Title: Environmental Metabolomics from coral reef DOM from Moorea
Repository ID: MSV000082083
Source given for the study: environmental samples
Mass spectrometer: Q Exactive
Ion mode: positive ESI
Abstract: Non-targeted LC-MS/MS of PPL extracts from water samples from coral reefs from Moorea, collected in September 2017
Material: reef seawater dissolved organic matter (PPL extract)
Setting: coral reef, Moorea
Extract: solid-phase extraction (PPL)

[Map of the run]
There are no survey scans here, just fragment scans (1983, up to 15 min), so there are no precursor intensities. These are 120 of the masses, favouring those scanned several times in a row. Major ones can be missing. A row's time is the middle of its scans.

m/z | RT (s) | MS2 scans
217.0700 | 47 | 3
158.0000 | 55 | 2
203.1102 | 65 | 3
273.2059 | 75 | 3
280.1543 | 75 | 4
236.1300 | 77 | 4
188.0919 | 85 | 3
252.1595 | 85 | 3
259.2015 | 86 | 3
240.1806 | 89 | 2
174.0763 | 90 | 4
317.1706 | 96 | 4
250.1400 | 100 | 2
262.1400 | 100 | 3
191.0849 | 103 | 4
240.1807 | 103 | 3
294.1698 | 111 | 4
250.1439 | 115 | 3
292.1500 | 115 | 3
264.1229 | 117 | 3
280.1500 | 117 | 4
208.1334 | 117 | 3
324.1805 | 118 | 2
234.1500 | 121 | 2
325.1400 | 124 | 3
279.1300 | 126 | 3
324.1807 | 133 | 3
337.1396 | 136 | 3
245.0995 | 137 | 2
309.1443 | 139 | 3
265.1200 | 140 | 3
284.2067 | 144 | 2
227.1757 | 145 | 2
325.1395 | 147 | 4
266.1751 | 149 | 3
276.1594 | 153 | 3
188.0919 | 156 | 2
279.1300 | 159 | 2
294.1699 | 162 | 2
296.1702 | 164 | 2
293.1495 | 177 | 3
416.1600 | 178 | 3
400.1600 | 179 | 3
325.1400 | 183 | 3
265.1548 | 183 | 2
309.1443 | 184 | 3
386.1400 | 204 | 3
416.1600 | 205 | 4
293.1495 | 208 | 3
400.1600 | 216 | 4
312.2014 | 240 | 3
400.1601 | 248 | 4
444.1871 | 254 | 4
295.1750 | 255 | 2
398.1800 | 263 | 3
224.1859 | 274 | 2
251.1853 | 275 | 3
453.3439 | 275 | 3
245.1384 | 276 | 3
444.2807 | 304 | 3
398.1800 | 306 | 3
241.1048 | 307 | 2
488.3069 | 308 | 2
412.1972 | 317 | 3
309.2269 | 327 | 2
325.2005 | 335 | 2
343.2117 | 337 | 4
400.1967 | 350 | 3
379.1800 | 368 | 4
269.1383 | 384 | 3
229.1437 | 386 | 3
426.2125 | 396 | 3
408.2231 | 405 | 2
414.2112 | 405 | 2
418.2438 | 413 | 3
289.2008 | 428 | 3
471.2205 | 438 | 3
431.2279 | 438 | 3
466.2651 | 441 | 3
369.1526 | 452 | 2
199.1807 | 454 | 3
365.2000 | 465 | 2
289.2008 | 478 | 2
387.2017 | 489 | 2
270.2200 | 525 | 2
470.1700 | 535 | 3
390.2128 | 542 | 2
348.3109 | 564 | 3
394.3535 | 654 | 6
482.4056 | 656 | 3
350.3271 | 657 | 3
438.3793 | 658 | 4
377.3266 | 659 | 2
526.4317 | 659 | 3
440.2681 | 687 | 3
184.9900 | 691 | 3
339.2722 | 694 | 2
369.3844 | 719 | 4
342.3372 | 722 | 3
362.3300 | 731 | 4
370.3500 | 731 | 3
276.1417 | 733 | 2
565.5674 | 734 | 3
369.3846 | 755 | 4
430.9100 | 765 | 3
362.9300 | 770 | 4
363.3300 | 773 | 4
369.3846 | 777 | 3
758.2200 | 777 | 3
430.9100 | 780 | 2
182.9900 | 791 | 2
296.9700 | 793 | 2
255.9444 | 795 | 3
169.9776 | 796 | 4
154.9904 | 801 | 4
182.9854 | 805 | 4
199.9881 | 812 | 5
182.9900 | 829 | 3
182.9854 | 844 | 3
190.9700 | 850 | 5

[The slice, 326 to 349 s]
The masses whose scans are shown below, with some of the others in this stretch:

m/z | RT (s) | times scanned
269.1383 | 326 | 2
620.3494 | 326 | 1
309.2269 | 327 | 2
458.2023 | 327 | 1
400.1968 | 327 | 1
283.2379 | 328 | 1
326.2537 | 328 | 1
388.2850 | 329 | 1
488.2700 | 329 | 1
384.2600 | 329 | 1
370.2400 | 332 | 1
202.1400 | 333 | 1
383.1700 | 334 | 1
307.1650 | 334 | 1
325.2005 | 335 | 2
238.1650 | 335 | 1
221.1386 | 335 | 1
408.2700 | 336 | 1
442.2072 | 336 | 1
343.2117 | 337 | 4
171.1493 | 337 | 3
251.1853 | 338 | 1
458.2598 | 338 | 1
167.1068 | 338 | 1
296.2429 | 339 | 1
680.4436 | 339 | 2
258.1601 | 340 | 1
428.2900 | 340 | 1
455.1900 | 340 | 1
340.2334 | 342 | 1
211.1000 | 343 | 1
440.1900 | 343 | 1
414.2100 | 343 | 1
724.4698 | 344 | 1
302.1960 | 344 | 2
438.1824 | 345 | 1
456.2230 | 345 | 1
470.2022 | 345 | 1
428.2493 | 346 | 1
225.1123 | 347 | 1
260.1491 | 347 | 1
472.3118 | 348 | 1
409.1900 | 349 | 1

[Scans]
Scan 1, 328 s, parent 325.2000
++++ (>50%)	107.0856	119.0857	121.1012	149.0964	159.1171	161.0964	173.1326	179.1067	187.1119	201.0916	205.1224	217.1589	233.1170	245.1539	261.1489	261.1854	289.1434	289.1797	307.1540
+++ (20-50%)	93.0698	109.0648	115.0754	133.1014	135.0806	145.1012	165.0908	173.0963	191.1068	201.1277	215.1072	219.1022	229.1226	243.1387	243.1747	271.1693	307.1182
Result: C18H29O5+; most likely C18H28O5 as [M+H]+. No structure assigned.
Peaks: 93.0698 = C7H9+; 107.0856 = C8H11+; 109.0648 = C7H9O+; 115.0754 = C6H11O2+; 119.0857 = C9H11+; 121.1012 = C9H13+; 133.1014 = C10H13+; 135.0806 = C9H11O+; 145.1012 = C11H13+; 149.0964 = C10H13O+; 159.1171 = C12H15+; 161.0964 = C11H13O+; 165.0908 = C10H13O2+; 173.0963 = C12H13O+; 173.1326 = C13H17+; 179.1067 = C11H15O2+; 191.1068 = C12H15O2+; 205.1224 = C13H17O2+; 217.1589 = C15H21O+; 229.1226 = C15H17O2+; 243.1387 = C16H19O2+; 243.1747 = C17H23O+; 245.1539 = C16H21O2+; 261.1489 = C16H21O3+; 261.1854 = C17H25O2+; 271.1693 = C18H23O2+; 289.1797 = C18H25O3+

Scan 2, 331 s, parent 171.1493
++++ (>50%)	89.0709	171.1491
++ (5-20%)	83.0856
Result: C9H19N2O+; most likely C9H18N2O as [M+H]+. No structure assigned.
Ranked candidates for C9H18N2O [M+H]+: 0.08 2-amino-N-cyclohexylpropanamide, CC(N)C(=O)NC1CCCCC1; 0.04 2-(methylamino)-N-(1-methylcyclopentyl)acetamide, CNCC(=O)NC1(C)CCCC1; 0.04 1-Cyclohexyl-3-ethylurea, CCNC(=O)NC1CCCCC1; 0.84 something else
Peaks: 83.0856 = C6H11+; 89.0709 = C3H9N2O+; 171.1491 = C9H19N2O+ (precursor)

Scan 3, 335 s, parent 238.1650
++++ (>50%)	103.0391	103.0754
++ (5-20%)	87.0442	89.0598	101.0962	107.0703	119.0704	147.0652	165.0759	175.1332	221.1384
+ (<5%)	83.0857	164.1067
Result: The ion is C10H24NO5+. Class: Carboxylic acids and derivatives.
Peaks: 87.0442 = C4H7O2+; 89.0598 = C4H9O2+; 101.0962 = C6H13O+; 103.0391 = C4H7O3+; 103.0754 = C5H11O2+; 107.0703 = C4H11O3+; 119.0704 = C5H11O3+; 165.0759 = C6H13O5+; 175.1332 = C9H19O3+; 221.1384 = C10H21O5+

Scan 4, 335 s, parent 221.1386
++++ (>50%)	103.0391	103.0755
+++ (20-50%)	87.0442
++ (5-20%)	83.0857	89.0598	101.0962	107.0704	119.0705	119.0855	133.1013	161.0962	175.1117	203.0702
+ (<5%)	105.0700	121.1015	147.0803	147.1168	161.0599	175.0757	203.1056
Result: C10H21O5+; most likely C10H20O5 as [M+H]+. No structure assigned.
Ranked candidates for C10H20O5 [M+H]+: 0.34 2-[2-(2-butoxyethoxy)ethoxy]acetic acid, CCCCOCCOCCOCC(=O)O; 0.66 something else
Peaks: 83.0857 = C6H11+; 87.0442 = C4H7O2+; 89.0598 = C4H9O2+; 101.0962 = C6H13O+; 103.0391 = C4H7O3+; 103.0755 = C5H11O2+; 105.0700 = C8H9+; 107.0704 = C4H11O3+; 119.0705 = C5H11O3+; 119.0855 = C9H11+

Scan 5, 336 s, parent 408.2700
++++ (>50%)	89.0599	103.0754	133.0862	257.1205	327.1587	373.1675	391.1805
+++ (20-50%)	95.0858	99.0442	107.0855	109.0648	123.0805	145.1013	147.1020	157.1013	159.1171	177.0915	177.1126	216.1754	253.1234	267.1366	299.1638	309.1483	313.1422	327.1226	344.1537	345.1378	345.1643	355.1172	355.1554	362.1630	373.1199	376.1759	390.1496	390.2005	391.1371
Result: Low-mass fragments fit 159.1171 C12H15+, 157.1013 C12H13+, 147.1020 C7H15O3+, 145.1013 C11H13+, 133.0862 C6H13O3+, 123.0805 C8H11O+, 109.0648 C7H9O+, 107.0855 C8H11+, 103.0754 C5H11O2+, 99.0442 C5H7O2+, 95.0858 C7H11+, 89.0599 C4H9O2+. No confident formula. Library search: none.

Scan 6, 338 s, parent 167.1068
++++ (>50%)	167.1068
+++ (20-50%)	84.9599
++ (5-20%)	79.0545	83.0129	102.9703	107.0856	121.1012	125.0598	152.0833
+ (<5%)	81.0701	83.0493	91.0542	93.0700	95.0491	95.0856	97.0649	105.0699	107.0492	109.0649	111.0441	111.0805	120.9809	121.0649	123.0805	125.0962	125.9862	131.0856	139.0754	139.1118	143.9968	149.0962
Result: The ion is C10H15O2+.
Peaks: 79.0545 = C6H7+; 81.0701 = C6H9+; 83.0129 = C4H3O2+; 83.0493 = C5H7O+; 91.0542 = C7H7+; 93.0700 = C7H9+; 95.0856 = C7H11+; 97.0649 = C6H9O+; 105.0699 = C8H9+; 107.0492 = C7H7O+; 107.0856 = C8H11+; 109.0649 = C7H9O+; 111.0441 = C6H7O2+; 111.0805 = C7H11O+; 121.0649 = C8H9O+; 121.1012 = C9H13+; 123.0805 = C8H11O+; 125.0598 = C7H9O2+; 125.0962 = C8H13O+; 131.0856 = C10H11+; 139.0754 = C8H11O2+; 139.1118 = C9H15O+; 149.0962 = C10H13O+; 152.0833 = C9H12O2+•; 167.1068 = C10H15O2+ (precursor)

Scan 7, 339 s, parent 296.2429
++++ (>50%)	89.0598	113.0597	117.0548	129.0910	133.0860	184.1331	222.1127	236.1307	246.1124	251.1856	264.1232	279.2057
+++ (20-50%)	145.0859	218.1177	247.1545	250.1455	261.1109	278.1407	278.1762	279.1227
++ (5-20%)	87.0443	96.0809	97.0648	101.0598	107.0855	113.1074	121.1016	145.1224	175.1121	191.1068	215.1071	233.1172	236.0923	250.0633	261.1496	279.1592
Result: Neutral losses: C2H7N to 251.1856. Low-mass fragments fit 121.1016 C9H13+, 113.1074 C6H13N2+, 96.0809 C6H10N+, 89.0598 C4H9O2+, 87.0443 C4H7O2+. No confident formula. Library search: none.

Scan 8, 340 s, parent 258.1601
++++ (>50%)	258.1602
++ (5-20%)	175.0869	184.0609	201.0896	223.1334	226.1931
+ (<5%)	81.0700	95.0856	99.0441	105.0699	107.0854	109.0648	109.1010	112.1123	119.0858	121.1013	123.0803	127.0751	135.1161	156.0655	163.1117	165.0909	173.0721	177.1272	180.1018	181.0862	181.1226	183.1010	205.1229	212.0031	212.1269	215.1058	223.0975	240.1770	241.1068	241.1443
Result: Tentative composition C15H20N3O+. A better scan would help confirm this.

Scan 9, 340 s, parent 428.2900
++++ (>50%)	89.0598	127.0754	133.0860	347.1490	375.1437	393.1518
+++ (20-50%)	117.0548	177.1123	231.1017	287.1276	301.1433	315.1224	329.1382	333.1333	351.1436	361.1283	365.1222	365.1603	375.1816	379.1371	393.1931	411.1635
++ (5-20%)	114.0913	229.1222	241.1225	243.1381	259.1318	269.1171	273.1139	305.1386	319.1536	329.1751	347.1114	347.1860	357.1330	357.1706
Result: Low-mass fragments fit 133.0860 C6H13O3+, 127.0754 C7H11O2+, 117.0548 C5H9O3+, 114.0913 C6H12NO+, 89.0598 C4H9O2+. No confident formula. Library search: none.

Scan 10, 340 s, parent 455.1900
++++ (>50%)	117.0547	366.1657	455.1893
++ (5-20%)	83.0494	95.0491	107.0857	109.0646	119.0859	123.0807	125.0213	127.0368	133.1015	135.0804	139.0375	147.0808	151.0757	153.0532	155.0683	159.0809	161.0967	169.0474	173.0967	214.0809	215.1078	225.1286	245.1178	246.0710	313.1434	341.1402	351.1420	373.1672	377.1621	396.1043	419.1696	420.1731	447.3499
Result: Neutral losses: 2 H2O to 419.1696. Low-mass fragments fit 151.0757 C9H11O2+, 135.0804 C9H11O+, 133.1015 C10H13+, 123.0807 C8H11O+, 119.0859 C9H11+, 117.0547 C5H9O3+, 109.0646 C7H9O+, 107.0857 C8H11+, 95.0491 C6H7O+, 83.0494 C5H7O+. No confident formula. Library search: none.

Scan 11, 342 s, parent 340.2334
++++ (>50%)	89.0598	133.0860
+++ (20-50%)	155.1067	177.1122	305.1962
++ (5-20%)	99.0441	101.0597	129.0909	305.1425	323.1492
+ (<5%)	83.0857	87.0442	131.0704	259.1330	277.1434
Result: C15H34NO7+; most likely C15H30O7 as [M+NH4]+. No structure assigned.
Peaks: 89.0598 = C4H9O2+; 99.0441 = C5H7O2+; 101.0597 = C5H9O2+; 129.0909 = C7H13O2+; 133.0860 = C6H13O3+; 155.1067 = C9H15O2+; 177.1122 = C8H17O4+; 305.1962 = C15H29O6+

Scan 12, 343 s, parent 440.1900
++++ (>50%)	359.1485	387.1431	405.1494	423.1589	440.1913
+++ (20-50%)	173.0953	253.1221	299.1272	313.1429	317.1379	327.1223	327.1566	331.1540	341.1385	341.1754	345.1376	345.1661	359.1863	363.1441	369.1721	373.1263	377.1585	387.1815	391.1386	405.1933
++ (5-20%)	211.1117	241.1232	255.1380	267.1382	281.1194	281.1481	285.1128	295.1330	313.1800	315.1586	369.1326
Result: Tentative composition C21H30NO9+. A better scan would help confirm this.
Peaks: 173.0953 = C12H13O+; 211.1117 = C15H15O+; 241.1232 = C16H17O2+; 255.1380 = C17H19O2+; 267.1382 = C18H19O2+; 295.1330 = C19H19O3+; 299.1272 = C18H19O4+; 313.1429 = C19H21O4+; 313.1800 = C20H25O3+; 315.1586 = C19H23O4+; 317.1379 = C18H21O5+; 327.1223 = C19H19O5+; 331.1540 = C19H23O5+; 341.1385 = C20H21O5+; 359.1485 = C20H23O6+; 363.1441 = C19H23O7+; 369.1326 = C21H21O6+; 387.1431 = C21H23O7+; 391.1386 = C20H23O8+; 440.1913 = C21H30NO9+ (precursor)

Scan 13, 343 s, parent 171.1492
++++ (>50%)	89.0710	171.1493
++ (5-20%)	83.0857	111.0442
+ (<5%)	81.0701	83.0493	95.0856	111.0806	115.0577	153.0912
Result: C9H19N2O+; most likely C9H18N2O as [M+H]+. No structure assigned.
Ranked candidates for C9H18N2O [M+H]+: 0.14 3-Cyclohexyl-1,1-dimethylurea, CN(C)C(=O)NC1CCCCC1; 0.05 1-Cyclohexyl-3-ethylurea, CCNC(=O)NC1CCCCC1; 0.81 something else
Peaks: 81.0701 = C6H9+; 83.0857 = C6H11+; 89.0710 = C3H9N2O+; 95.0856 = C7H11+; 111.0806 = C7H11O+; 171.1493 = C9H19N2O+ (precursor)

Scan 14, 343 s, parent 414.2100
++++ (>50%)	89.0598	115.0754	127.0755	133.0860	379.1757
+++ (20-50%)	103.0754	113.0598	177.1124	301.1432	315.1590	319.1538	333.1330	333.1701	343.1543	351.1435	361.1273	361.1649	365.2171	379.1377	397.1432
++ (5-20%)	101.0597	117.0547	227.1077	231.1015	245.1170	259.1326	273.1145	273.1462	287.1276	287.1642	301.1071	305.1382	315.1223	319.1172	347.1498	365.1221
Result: Low-mass fragments fit 133.0860 C6H13O3+, 127.0755 C7H11O2+, 117.0547 C5H9O3+, 115.0754 C6H11O2+, 113.0598 C6H9O2+, 103.0754 C5H11O2+, 101.0597 C5H9O2+, 89.0598 C4H9O2+. No confident formula. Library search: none.

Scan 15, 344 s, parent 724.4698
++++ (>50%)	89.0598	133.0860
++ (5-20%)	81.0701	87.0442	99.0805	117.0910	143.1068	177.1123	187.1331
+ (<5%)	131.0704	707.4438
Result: Tentative composition C32H70NO16+.
Ranked candidates for C32H66O16 [M+NH4]+: 0.11 OCCOCCOCCOCCOCCOCCOCCOCCCCOCCOCCOCCOCCOCCOCCOCCO (in silico); 0.04 CCOCCOCCOCCOCCOCCOCCOCCOCCOCCOCCOCCOCCOCCOCCOCCO; 0.85 something else
Peaks: 81.0701 = C6H9+; 87.0442 = C4H7O2+; 89.0598 = C4H9O2+; 99.0805 = C6H11O+; 117.0910 = C6H13O2+; 131.0704 = C6H11O3+; 133.0860 = C6H13O3+; 143.1068 = C8H15O2+; 177.1123 = C8H17O4+; 187.1331 = C10H19O3+

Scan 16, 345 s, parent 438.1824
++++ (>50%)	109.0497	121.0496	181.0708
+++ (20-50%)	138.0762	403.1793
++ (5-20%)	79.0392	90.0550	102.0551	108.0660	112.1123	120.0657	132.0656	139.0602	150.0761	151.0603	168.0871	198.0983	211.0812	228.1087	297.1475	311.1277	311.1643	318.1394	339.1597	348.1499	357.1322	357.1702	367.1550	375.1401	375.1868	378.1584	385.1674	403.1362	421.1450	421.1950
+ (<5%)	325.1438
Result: Low-mass fragments fit 151.0603 C5H11O5+, 150.0761 C5H12NO4+, 132.0656 C5H10NO3+, 121.0496 C4H9O4+, 120.0657 C4H10NO3+, 112.1123 C7H14N+, 109.0497 C3H9O4+, 108.0660 C3H10NO3+, 102.0551 C4H8NO2+, 90.0550 C3H8NO2+, 79.0392 C2H7O3+. No confident formula. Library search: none.

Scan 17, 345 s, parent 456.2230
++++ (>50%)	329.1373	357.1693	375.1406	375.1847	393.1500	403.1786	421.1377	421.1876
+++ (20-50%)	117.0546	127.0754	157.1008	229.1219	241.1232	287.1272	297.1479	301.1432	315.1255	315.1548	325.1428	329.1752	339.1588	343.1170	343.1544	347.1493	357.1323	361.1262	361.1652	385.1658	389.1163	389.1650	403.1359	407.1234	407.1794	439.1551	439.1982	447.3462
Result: The ion is C22H34NO9+. A better scan would help confirm this.

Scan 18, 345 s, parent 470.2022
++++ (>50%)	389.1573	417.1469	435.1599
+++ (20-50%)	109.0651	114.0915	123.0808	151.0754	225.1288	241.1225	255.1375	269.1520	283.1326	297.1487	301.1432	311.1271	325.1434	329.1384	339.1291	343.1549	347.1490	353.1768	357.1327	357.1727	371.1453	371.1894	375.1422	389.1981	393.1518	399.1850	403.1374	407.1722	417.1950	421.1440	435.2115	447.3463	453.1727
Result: The ion is C22H32NO10+.

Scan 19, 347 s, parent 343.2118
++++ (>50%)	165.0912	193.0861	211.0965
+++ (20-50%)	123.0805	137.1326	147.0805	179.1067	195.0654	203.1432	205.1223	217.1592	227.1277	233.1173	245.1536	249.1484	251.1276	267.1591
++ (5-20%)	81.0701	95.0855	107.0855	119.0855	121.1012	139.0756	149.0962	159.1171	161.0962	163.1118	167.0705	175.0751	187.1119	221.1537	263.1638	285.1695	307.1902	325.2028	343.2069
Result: C18H31O6+; most likely C18H30O6 as [M+H]+. No structure assigned.
Peaks: 81.0701 = C6H9+; 95.0855 = C7H11+; 107.0855 = C8H11+; 119.0855 = C9H11+; 121.1012 = C9H13+; 123.0805 = C8H11O+; 137.1326 = C10H17+; 139.0756 = C8H11O2+; 147.0805 = C10H11O+; 149.0962 = C10H13O+; 159.1171 = C12H15+; 161.0962 = C11H13O+; 163.1118 = C11H15O+; 165.0912 = C10H13O2+; 167.0705 = C9H11O3+; 175.0751 = C11H11O2+; 179.1067 = C11H15O2+; 187.1119 = C13H15O+; 211.0965 = C11H15O4+; 217.1592 = C15H21O+; 221.1537 = C14H21O2+; 227.1277 = C12H19O4+; 245.1536 = C16H21O2+; 249.1484 = C15H21O3+; 263.1638 = C16H23O3+; 267.1591 = C15H23O4+; 285.1695 = C15H25O5+; 307.1902 = C18H27O4+

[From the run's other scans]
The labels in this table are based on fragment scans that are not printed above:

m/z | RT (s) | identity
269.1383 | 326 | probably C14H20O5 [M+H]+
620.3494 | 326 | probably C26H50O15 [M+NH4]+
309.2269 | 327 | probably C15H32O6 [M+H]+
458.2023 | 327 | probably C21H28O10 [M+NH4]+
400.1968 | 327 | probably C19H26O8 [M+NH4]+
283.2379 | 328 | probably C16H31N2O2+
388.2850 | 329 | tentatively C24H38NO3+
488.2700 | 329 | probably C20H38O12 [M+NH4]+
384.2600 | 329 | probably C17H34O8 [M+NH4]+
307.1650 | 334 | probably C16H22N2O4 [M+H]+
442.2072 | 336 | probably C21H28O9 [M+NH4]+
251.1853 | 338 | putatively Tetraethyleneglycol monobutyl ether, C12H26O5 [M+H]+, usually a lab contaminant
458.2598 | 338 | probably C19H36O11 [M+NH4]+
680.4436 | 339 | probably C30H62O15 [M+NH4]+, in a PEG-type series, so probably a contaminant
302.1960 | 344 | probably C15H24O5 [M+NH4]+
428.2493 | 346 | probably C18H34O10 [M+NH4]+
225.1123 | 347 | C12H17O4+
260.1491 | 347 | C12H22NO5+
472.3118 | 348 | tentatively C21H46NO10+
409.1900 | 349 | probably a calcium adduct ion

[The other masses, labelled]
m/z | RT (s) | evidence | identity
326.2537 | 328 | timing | probably [M+NH4]+ of the molecule that gives 309.2269 (C15H32O6)
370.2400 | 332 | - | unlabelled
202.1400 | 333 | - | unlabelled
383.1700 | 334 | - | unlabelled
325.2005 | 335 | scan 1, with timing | probably [M+H-H2O]+ of the molecule that gives 343.2117 (C18H30O6)
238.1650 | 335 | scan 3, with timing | probably [M+NH4]+ of the molecule that gives 221.1386 (C10H20O5)
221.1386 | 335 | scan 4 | probably C10H20O5 [M+H]+
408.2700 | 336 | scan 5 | unlabelled
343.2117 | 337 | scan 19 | probably C18H30O6 [M+H]+
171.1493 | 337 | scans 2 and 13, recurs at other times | probably C9H18N2O [M+H]+ (perhaps background, or a peak's tail)
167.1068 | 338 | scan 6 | C10H15O2+
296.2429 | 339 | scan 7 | unlabelled
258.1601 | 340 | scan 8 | tentatively C15H20N3O+
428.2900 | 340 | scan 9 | unlabelled
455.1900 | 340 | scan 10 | unlabelled
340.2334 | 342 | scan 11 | probably C15H30O7 [M+NH4]+
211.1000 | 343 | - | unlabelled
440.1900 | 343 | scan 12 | tentatively C21H30NO9+
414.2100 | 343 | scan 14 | unlabelled
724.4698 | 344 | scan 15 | tentatively C32H70NO16+, in a PEG-type series, so probably a contaminant
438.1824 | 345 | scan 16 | unlabelled
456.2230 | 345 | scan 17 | probably C22H34NO9+
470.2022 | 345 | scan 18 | probably C22H32NO10+

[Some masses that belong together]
- At 327 s, 2 masses probably come from one molecule, C15H32O6: 309.2269 [M+H]+ and 326.2537 [M+NH4]+.
- At 335 s, 2 masses probably come from one molecule, C10H20O5: 221.1386 [M+H]+ and 238.1650 [M+NH4]+.
- At 337 s, 2 masses probably come from one molecule, C18H30O6: 343.2117 [M+H]+ and 325.2005 [M+H-H2O]+.